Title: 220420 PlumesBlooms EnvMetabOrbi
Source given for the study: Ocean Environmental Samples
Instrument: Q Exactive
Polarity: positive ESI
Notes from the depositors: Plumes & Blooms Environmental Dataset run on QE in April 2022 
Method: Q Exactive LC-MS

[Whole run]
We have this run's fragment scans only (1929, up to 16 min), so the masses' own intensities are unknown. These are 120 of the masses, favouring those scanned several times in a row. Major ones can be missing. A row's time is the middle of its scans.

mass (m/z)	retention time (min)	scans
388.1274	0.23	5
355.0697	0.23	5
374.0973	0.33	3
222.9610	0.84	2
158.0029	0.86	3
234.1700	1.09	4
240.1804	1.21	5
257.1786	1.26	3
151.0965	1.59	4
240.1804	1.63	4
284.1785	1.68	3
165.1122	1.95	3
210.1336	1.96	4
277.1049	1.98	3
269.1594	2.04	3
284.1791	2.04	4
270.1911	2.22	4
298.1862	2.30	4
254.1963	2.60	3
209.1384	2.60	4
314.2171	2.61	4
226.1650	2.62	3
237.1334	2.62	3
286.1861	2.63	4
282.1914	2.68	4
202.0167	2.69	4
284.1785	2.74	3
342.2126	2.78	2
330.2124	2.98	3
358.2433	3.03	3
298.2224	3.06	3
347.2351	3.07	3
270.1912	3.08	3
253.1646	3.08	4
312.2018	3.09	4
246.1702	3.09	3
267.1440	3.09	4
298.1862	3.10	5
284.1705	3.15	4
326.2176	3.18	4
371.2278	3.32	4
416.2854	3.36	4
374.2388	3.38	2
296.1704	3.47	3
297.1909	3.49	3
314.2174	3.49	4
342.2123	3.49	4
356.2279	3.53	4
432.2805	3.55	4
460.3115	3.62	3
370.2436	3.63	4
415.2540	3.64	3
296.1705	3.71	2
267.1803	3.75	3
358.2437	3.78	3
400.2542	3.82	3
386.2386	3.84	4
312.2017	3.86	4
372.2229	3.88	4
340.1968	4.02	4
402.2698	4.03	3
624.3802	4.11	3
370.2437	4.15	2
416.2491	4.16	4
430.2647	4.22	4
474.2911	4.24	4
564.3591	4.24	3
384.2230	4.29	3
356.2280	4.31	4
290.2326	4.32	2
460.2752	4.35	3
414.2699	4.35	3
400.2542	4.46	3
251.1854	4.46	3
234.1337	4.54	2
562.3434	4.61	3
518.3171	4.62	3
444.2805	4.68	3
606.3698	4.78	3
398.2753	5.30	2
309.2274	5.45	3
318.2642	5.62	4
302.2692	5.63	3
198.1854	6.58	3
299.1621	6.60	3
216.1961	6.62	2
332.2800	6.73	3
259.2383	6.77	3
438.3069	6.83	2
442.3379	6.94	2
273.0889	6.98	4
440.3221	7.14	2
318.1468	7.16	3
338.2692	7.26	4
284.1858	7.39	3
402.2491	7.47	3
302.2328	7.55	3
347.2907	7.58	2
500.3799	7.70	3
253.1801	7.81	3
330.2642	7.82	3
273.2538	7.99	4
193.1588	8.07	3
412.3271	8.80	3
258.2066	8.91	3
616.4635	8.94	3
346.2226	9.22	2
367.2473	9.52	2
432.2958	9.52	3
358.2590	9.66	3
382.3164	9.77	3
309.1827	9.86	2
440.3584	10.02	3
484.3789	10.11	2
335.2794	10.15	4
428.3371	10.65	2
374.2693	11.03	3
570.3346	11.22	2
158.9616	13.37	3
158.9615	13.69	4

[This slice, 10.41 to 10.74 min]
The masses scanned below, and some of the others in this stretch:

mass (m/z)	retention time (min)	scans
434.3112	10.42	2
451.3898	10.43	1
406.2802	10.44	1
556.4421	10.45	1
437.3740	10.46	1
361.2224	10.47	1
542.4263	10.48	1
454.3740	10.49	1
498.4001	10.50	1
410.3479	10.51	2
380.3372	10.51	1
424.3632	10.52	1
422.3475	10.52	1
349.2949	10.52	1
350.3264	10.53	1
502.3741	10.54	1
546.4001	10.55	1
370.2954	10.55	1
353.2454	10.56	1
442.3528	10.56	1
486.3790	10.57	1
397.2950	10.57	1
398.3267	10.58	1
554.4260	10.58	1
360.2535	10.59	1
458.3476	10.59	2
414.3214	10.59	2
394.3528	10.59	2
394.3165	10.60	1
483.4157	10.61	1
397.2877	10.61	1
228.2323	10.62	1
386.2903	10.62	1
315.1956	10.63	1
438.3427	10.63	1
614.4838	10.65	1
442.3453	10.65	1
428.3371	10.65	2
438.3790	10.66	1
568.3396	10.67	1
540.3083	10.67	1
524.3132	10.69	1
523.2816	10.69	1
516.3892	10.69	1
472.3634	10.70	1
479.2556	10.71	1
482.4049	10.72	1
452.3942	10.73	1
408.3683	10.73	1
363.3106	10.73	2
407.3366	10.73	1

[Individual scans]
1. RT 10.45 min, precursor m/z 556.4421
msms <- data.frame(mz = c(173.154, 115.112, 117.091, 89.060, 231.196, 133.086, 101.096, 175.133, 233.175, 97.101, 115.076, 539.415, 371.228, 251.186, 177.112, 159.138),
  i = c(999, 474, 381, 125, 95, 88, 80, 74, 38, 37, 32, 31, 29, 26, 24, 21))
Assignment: Likely formula C28H58O9 ([M+NH4]+, ion C28H62NO9+). (p = 0.98). Likely class: Organooxygen compounds.
Annotated peaks: 89.060 = C4H9O2+ | 101.096 = C6H13O+ | 115.112 = C7H15O+ | 117.091 = C6H13O2+ | 173.154 = C10H21O2+ | 175.133 = C9H19O3+ | 231.196 = C13H27O3+
Chance of each structure for C28H58O9 [M+NH4]+: CCCCOCC(C)OCC(C)OCC(C)OCC(C)OCC(C)OCC(C)OCC(C)OCC(C)O 0.26 | CCCCOC(C)COC(C)COC(C)COC(C)COC(C)COC(C)COC(C)COC(C)CO 0.06 | none of these 0.68

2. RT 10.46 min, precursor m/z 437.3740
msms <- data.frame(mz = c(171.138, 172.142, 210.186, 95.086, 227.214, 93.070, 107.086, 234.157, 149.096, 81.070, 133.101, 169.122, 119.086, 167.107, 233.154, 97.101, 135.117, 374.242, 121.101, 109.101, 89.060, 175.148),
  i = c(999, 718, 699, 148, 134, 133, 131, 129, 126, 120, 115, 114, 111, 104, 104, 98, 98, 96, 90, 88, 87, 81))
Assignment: Fragments with one fitting formula: 171.138 C10H19O2+, 169.122 C10H17O2+, 167.107 C10H15O2+, 149.096 C10H13O+, 135.117 C10H15+, 121.101 C9H13+, 119.086 C9H11+, 109.101 C8H13+, 107.086 C8H11+, 97.101 C7H13+, 95.086 C7H11+, 93.070 C7H9+, 89.060 C4H9O2+, 81.070 C6H9+.

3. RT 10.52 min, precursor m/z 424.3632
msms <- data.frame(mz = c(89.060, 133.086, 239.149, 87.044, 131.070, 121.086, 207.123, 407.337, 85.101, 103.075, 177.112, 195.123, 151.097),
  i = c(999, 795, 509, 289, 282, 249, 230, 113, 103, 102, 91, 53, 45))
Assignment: Tentatively Laureth-5, CCCCCCCCCCCCOCCOCCOCCOCCOCCO or a related isomer (C22H46O6, [M+NH4]+). (p = 0.65). Likely class: Organooxygen compounds.
Annotated peaks: 85.101 = C6H13+ | 87.044 = C4H7O2+ | 103.075 = C5H11O2+ | 121.086 = C5H13O3+ | 131.070 = C6H11O3+ | 151.097 = C6H15O4+ | 195.123 = C8H19O5+ | 207.123 = C9H19O5+ | 239.149 = C10H23O6+ loss of C12H27N | 407.337 = C22H47O6+ loss of NH3

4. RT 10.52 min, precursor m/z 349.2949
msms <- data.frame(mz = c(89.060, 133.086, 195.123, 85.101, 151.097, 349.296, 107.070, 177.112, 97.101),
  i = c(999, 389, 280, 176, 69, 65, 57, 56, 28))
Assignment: Composition C19H41O5+; not identified further. (p = 1.00). Likely class: Organooxygen compounds.
Annotated peaks: 85.101 = C6H13+ | 107.070 = C4H11O3+ | 151.097 = C6H15O4+ loss of C13H26O | 195.123 = C8H19O5+ loss of C11H22 | 349.296 = C19H41O5+ (precursor)

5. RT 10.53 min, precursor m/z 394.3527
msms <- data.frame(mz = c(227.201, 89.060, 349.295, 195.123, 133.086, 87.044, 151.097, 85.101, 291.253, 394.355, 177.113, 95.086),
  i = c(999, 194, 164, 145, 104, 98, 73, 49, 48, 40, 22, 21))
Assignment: Composition C21H48NO5+; not identified further. This scan alone may not settle the call. Some main peaks are unassigned, so the spectrum may be mixed.

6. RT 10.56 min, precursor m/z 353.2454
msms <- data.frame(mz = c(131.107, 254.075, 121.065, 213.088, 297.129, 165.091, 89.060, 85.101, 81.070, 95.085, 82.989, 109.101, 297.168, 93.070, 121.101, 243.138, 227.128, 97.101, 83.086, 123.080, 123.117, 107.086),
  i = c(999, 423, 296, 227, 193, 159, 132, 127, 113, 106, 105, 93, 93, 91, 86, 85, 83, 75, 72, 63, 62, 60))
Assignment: Fragments with one fitting formula: 165.091 C10H13O2+, 131.107 C7H15O2+, 123.117 C9H15+, 123.080 C8H11O+, 121.101 C9H13+, 121.065 C8H9O+, 109.101 C8H13+, 107.086 C8H11+, 97.101 C7H13+, 95.085 C7H11+, 93.070 C7H9+, 89.060 C4H9O2+, 85.101 C6H13+, 83.086 C6H11+, 81.070 C6H9+.

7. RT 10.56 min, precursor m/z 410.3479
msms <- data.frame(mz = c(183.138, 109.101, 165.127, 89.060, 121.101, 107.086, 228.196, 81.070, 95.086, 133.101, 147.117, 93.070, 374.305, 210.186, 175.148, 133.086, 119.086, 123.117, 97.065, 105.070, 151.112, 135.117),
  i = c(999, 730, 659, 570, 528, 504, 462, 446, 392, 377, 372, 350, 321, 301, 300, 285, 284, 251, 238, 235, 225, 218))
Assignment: Composition C21H48NO6+; not identified further. (p = 0.98). Likely class: Organooxygen compounds. This scan alone may not settle the call.
Annotated peaks: 81.070 = C6H9+ | 93.070 = C7H9+ | 95.086 = C7H11+ | 97.065 = C6H9O+ | 105.070 = C8H9+ | 107.086 = C8H11+ | 109.101 = C8H13+ | 119.086 = C9H11+ | 121.101 = C9H13+ | 123.117 = C9H15+ | 135.117 = C10H15+ | 147.117 = C11H15+ | 151.112 = C10H15O+ | 165.127 = C11H17O+ | 175.148 = C13H19+ | 183.138 = C11H19O2+ | 210.186 = C13H24NO+

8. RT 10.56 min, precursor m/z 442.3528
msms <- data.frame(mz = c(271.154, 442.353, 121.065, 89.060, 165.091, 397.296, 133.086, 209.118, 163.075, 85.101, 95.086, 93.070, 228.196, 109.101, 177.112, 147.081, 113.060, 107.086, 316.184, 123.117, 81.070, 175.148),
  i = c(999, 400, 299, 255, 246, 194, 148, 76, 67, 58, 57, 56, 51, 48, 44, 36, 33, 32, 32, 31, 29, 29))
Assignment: Composition C25H48NO5+; not identified further. (p = 0.99).
Annotated peaks: 85.101 = C6H13+ | 93.070 = C7H9+ | 95.086 = C7H11+ | 109.101 = C8H13+ | 121.065 = C8H9O+ | 163.075 = C10H11O2+ | 165.091 = C10H13O2+ | 209.118 = C12H17O3+ | 228.196 = C13H26NO2+ | 271.154 = C14H23O5+ loss of C11H25N | 397.296 = C23H41O5+ loss of C2H7N | 442.353 = C25H48NO5+ (precursor)

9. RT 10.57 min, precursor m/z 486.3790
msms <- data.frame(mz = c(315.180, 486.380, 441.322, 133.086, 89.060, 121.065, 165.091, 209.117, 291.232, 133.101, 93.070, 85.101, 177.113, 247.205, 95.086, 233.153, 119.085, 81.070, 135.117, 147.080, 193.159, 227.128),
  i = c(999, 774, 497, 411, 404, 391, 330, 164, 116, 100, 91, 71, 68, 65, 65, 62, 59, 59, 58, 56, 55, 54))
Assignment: Likely formula C27H48O6 ([M+NH4]+, ion C27H52NO6+). (p = 0.93).
Annotated peaks: 81.070 = C6H9+ | 85.101 = C6H13+ | 93.070 = C7H9+ | 95.086 = C7H11+ | 119.085 = C9H11+ | 121.065 = C8H9O+ | 135.117 = C10H15+ | 147.080 = C10H11O+ | 165.091 = C10H13O2+ | 193.159 = C13H21O+ | 209.117 = C12H17O3+ | 227.128 = C12H19O4+ | 233.153 = C15H21O2+ | 247.205 = C17H27O+ | 315.180 = C16H27O6+ loss of C11H25N | 441.322 = C25H45O6+ loss of C2H7N | 486.380 = C27H52NO6+ (precursor)

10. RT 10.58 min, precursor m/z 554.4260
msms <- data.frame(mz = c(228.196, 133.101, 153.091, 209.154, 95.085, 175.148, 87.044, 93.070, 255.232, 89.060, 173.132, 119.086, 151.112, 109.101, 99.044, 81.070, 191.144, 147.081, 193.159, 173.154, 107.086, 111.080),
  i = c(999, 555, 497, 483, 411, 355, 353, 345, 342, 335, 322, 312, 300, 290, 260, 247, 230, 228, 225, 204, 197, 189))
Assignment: Tentative composition C28H60NO9+. The call may need more than this one scan. (p = 0.57).
Annotated peaks: 81.070 = C6H9+ | 87.044 = C4H7O2+ | 89.060 = C4H9O2+ | 93.070 = C7H9+ | 95.085 = C7H11+ | 99.044 = C5H7O2+ | 107.086 = C8H11+ | 109.101 = C8H13+ | 111.080 = C7H11O+ | 119.086 = C9H11+ | 147.081 = C10H11O+ | 151.112 = C10H15O+ | 153.091 = C9H13O2+ | 173.132 = C13H17+ | 173.154 = C10H21O2+ | 175.148 = C13H19+ | 191.144 = C13H19O+ | 193.159 = C13H21O+ | 209.154 = C13H21O2+ | 228.196 = C13H26NO2+ | 255.232 = C16H31O2+

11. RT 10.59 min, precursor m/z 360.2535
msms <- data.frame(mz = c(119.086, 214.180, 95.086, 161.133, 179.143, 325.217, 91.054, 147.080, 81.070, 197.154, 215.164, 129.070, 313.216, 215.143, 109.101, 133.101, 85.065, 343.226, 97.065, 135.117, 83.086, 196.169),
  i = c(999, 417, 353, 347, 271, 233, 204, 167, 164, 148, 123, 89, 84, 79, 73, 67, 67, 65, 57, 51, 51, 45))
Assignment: Tentative composition C22H34NO3+. This ion alone may not settle the call. (p = 0.82).
Annotated peaks: 81.070 = C6H9+ | 83.086 = C6H11+ | 85.065 = C5H9O+ | 91.054 = C7H7+ | 95.086 = C7H11+ | 97.065 = C6H9O+ | 109.101 = C8H13+ | 119.086 = C9H11+ | 129.070 = C10H9+ | 135.117 = C10H15+ | 147.080 = C10H11O+ | 161.133 = C12H17+ loss of C10H17NO3 | 179.143 = C12H19O+ loss of C10H15NO2 | 196.169 = C12H22NO+ loss of C10H12O2 | 197.154 = C12H21O2+ loss of C10H13NO | 214.180 = C12H24NO2+ loss of C10H10O | 215.143 = C15H19O+ loss of C7H15NO2 | 215.164 = C12H23O3+ loss of C10H11N | 313.216 = C21H29O2+ loss of CH5NO | 325.217 = C22H29O2+ loss of H2O + NH3

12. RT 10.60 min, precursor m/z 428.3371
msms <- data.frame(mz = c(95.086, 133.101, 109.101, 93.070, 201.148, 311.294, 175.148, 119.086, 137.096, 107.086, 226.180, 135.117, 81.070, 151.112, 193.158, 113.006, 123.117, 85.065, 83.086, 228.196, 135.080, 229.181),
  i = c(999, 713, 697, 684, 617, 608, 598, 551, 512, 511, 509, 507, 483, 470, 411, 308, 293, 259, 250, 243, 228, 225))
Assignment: Tentative composition C24H46NO5+. (p = 0.83).
Annotated peaks: 81.070 = C6H9+ | 83.086 = C6H11+ | 85.065 = C5H9O+ | 93.070 = C7H9+ | 95.086 = C7H11+ | 107.086 = C8H11+ | 109.101 = C8H13+ | 119.086 = C9H11+ | 123.117 = C9H15+ | 135.080 = C9H11O+ | 135.117 = C10H15+ | 137.096 = C9H13O+ | 151.112 = C10H15O+ | 175.148 = C13H19+ | 193.158 = C13H21O+ | 201.148 = C11H21O3+ | 226.180 = C13H24NO2+ | 228.196 = C13H26NO2+ | 229.181 = C13H25O3+ loss of C11H21NO2 | 311.294 = C20H39O2+ loss of C4H7NO3

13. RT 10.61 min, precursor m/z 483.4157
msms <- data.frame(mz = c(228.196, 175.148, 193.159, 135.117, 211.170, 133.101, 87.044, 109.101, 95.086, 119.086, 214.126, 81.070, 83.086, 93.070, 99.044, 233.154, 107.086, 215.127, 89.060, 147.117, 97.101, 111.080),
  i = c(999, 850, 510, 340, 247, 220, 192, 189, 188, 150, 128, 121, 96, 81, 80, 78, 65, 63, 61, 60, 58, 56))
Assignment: Formula candidates: C28H55N2O4+ 0.82. If C28H55N2O4+: fragments: 233.154 C15H21O2+, 228.196 C13H26NO2+, 211.170 C13H23O2+, 193.159 C13H21O+, 175.148 C13H19+, 147.117 C11H15+, 135.117 C10H15+, 119.086 C9H11+, 111.080 C7H11O+, 109.101 C8H13+, 107.086 C8H11+, 99.044 C5H7O2+, 97.101 C7H13+, 95.086 C7H11+, 93.070 C7H9+, 87.044 C4H7O2+, 83.086 C6H11+, 81.070 C6H9+.

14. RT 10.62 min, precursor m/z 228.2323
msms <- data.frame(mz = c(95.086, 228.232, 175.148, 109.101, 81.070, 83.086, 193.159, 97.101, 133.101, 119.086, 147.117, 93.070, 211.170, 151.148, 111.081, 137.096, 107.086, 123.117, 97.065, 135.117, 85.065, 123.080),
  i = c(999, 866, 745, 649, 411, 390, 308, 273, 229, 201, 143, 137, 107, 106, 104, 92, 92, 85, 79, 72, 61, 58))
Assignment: Composition C14H30NO+; not identified further. (p = 0.97).
Annotated peaks: 81.070 = C6H9+ | 83.086 = C6H11+ loss of C8H19NO | 85.065 = C5H9O+ loss of C9H21N | 93.070 = C7H9+ | 95.086 = C7H11+ | 97.065 = C6H9O+ | 97.101 = C7H13+ loss of C7H17NO | 107.086 = C8H11+ | 109.101 = C8H13+ | 111.081 = C7H11O+ | 123.117 = C9H15+ | 151.148 = C11H19+ | 228.232 = C14H30NO+ (precursor)

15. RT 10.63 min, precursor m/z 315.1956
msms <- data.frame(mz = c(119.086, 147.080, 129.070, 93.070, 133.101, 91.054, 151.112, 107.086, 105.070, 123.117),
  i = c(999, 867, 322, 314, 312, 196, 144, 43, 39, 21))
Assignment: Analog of Allethrin (C=CCC1=C(C)C(OC(=O)C2C(C=C(C)C)C2(C)C)CC1=O); mass difference +12.0000, +C. 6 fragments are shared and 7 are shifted. Formula C20H26O3, [M+H]+. Treat the relationship as a lead only.
Annotated peaks: 91.054 = C7H7+ | 93.070 = C7H9+ | 105.070 = C8H9+ | 107.086 = C8H11+ | 119.086 = C9H11+ loss of C11H16O3 | 123.117 = C9H15+ loss of C11H12O3 | 129.070 = C10H9+ loss of C10H18O3 | 147.080 = C10H11O+ loss of C10H16O2 | 151.112 = C10H15O+ loss of C10H12O2

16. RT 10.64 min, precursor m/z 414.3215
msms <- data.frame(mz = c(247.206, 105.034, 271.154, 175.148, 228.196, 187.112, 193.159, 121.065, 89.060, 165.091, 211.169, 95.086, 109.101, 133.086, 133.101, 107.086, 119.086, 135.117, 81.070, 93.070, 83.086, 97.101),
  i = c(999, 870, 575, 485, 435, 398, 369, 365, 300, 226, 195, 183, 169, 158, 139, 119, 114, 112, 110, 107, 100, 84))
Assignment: Composition C23H44NO5+; not identified further. (p = 1.00).
Annotated peaks: 81.070 = C6H9+ | 83.086 = C6H11+ | 93.070 = C7H9+ | 95.086 = C7H11+ | 97.101 = C7H13+ | 105.034 = C7H5O+ | 107.086 = C8H11+ | 109.101 = C8H13+ | 119.086 = C9H11+ | 121.065 = C8H9O+ | 135.117 = C10H15+ | 165.091 = C10H13O2+ | 175.148 = C13H19+ | 187.112 = C13H15O+ | 193.159 = C13H21O+ | 211.169 = C13H23O2+ | 228.196 = C13H26NO2+ loss of C10H18O3 | 271.154 = C14H23O5+ loss of C9H21N

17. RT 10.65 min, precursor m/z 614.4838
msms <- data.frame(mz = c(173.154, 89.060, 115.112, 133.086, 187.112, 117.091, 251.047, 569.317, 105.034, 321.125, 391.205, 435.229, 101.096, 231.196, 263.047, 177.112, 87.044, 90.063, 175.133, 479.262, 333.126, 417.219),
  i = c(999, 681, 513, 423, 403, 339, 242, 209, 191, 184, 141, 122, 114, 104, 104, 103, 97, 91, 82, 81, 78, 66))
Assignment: Tentative composition C31H68NO10+. (p = 0.57).
Annotated peaks: 87.044 = C4H7O2+ | 89.060 = C4H9O2+ | 101.096 = C6H13O+ | 105.034 = C7H5O+ | 115.112 = C7H15O+ | 117.091 = C6H13O2+ | 173.154 = C10H21O2+ | 175.133 = C9H19O3+ | 177.112 = C8H17O4+ | 187.112 = C13H15O+ | 231.196 = C13H27O3+
Chance of each structure for C31H64O10 [M+NH4]+: CCCCCCCCCCCCCOCCOCCOCCOCCOCCOCCOCCOCCOCCO 0.14 | CCCCCCCOCCOCCOCCOCCOCCOCCOCCOCCOCCOCCCCCC 0.07 | CCCCCCCCOCCOCCOCCOCCOCCOCCOCCOCCOCCOCCCCC 0.04 | none of these 0.75

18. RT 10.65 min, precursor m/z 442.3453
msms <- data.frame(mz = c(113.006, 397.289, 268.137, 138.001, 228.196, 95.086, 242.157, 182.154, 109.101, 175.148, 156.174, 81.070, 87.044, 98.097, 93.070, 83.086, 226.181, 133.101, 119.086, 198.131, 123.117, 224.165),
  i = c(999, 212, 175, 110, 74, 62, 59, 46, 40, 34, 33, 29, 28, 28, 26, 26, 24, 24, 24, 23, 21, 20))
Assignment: Neutral losses: C2H7N to 397.289. Fragments with one fitting formula: 95.086 C7H11+.

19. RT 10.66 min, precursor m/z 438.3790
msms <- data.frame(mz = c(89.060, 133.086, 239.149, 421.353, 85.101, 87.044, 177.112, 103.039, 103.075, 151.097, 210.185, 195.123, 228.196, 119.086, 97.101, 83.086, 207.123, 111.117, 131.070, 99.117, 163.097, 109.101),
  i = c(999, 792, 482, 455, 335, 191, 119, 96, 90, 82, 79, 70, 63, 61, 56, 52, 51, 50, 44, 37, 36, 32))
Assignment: Likely formula C23H48O6 ([M+NH4]+, ion C23H52NO6+). (p = 0.96). Likely class: Organooxygen compounds.
Annotated peaks: 83.086 = C6H11+ | 85.101 = C6H13+ | 87.044 = C4H7O2+ | 97.101 = C7H13+ | 103.039 = C4H7O3+ | 103.075 = C5H11O2+ | 111.117 = C8H15+ | 119.086 = C9H11+ | 131.070 = C6H11O3+ | 151.097 = C6H15O4+ | 195.123 = C8H19O5+ | 207.123 = C9H19O5+ | 210.185 = C13H24NO+ | 228.196 = C13H26NO2+ | 239.149 = C10H23O6+ loss of C13H29N | 421.353 = C23H49O6+ loss of NH3

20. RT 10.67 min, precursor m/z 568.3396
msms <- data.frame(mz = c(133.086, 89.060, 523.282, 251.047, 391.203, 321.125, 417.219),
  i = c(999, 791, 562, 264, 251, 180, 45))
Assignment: Neutral losses: C2H7N to 523.282. Formula candidates: C30H51NO7P+ 0.86. The first would be C30H50NO7P as [M+H]+. If C30H51NO7P+: peaks explained: 523.282 C28H44O7P+, 391.203 C22H32O4P+, 321.125 C17H22O4P+, 251.047 C12H12O4P+.

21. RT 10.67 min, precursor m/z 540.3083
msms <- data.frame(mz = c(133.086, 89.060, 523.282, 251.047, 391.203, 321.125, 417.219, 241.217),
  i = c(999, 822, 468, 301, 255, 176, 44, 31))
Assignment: Neutral losses: NH3 to 523.282. Formula candidates: C28H47NO7P+ 0.86. If C28H47NO7P+: assigned product ions: 523.282 C28H44O7P+, 391.203 C22H32O4P+, 321.125 C17H22O4P+, 251.047 C12H12O4P+.

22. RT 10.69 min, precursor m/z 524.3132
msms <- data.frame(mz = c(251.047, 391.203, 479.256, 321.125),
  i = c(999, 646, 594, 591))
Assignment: Neutral losses: C2H7N to 479.256. Formula candidates: C28H47NO6P+ 0.47.

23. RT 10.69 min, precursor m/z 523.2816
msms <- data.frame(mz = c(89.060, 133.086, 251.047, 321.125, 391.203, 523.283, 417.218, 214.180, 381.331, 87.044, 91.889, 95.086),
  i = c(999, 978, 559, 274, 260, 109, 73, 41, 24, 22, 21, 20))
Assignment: Fragments with one fitting formula: 89.060 C4H9O2+.

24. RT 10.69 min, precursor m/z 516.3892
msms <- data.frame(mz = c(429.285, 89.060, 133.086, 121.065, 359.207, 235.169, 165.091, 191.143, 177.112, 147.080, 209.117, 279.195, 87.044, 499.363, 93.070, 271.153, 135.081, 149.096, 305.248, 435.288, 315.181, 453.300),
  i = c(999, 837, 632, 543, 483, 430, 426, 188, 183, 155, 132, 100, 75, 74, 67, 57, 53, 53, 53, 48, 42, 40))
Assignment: Likely formula C28H50O7 ([M+NH4]+, ion C28H54NO7+). (p = 1.00). Likely class: Benzene and substituted derivatives.
Annotated peaks: 87.044 = C4H7O2+ | 93.070 = C7H9+ | 121.065 = C8H9O+ | 135.081 = C9H11O+ | 147.080 = C10H11O+ | 149.096 = C10H13O+ | 165.091 = C10H13O2+ | 191.143 = C13H19O+ | 209.117 = C12H17O3+ | 235.169 = C15H23O2+ | 279.195 = C17H27O3+ | 359.207 = C18H31O7+ loss of C10H23N | 429.285 = C23H41O7+ loss of C5H13N | 499.363 = C28H51O7+ loss of NH3
Chance of each structure for C28H50O7 [M+NH4]+: CCC(C)(C)c1ccc(OCCOCCOCCOCCOCCOCCO)c(C(C)(C)CC)c1 (in silico) 0.21 | none of these 0.79

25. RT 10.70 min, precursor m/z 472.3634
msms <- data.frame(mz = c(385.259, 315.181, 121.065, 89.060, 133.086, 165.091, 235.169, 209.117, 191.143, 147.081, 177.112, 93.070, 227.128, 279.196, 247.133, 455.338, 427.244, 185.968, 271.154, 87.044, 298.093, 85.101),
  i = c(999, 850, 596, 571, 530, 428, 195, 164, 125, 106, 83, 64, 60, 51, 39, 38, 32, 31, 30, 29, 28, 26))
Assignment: Tentative composition C26H50NO6+. (p = 0.51).
Annotated peaks: 93.070 = C7H9+ | 121.065 = C8H9O+ | 147.081 = C10H11O+ | 165.091 = C10H13O2+ | 191.143 = C13H19O+ | 209.117 = C12H17O3+ | 227.128 = C12H19O4+ | 235.169 = C15H23O2+ | 315.181 = C16H27O6+ loss of C10H23N | 385.259 = C21H37O6+ loss of C5H13N

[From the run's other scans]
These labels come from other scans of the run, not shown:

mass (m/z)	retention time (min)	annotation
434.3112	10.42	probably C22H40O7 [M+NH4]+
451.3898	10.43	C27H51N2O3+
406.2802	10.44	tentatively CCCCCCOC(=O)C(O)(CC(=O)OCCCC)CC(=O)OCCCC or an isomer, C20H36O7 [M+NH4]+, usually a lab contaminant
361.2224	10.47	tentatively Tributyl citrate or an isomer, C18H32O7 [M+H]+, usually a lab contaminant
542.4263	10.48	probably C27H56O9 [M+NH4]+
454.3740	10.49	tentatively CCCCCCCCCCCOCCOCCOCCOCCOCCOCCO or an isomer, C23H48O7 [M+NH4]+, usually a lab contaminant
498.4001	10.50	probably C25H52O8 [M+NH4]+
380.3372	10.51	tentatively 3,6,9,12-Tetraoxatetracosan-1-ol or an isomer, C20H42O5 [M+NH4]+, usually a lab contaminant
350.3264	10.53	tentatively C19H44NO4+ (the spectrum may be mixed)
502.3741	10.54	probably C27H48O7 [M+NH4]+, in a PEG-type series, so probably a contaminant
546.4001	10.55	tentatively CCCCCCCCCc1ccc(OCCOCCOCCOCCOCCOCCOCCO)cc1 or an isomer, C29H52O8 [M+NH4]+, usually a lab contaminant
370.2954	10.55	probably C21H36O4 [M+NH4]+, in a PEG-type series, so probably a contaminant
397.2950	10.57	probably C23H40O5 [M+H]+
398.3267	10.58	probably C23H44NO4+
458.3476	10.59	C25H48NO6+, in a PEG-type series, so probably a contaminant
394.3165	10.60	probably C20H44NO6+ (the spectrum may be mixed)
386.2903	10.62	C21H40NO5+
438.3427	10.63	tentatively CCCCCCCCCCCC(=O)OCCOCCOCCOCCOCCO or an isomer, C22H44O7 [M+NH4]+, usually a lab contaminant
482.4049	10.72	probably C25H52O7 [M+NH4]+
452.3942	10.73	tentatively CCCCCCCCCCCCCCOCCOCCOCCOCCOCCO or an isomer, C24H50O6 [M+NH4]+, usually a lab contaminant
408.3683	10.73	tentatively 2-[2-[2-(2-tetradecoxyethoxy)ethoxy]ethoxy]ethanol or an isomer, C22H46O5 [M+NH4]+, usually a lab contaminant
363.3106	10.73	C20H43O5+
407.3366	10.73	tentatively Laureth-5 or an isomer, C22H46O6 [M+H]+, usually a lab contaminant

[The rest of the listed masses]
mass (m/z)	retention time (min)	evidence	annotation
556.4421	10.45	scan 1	probably C28H58O9 [M+NH4]+
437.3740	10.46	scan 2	unknown
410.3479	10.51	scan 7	probably C21H48NO6+
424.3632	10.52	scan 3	tentatively Laureth-5 or an isomer, C22H46O6 [M+NH4]+, usually a lab contaminant
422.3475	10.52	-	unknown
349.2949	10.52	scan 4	C19H41O5+
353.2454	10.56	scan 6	unknown
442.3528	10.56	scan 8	C25H48NO5+
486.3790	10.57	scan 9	probably C27H48O6 [M+NH4]+
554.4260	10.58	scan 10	tentatively C28H60NO9+
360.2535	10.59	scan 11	tentatively C22H34NO3+
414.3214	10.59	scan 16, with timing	probably [M+NH4]+ of the molecule that gives 397.2950 (C23H40O5)
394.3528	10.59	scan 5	probably C21H48NO5+ (the spectrum may be mixed)
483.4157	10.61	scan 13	unknown
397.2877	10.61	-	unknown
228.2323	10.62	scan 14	C14H30NO+
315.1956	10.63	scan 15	probably C20H26O3 [M+H]+
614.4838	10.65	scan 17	tentatively C31H68NO10+
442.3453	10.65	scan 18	unknown
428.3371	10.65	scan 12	tentatively C24H46NO5+
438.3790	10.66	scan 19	probably C23H48O6 [M+NH4]+
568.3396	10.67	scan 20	unknown
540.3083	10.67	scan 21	unknown
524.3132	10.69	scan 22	unknown
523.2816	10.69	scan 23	unknown
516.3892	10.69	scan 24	probably C28H50O7 [M+NH4]+
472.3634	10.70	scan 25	tentatively C26H50NO6+
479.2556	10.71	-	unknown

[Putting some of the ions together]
- At 10.57 min, 2 masses probably come from one molecule, C23H40O5: 397.2950 [M+H]+ and 414.3214 [M+NH4]+.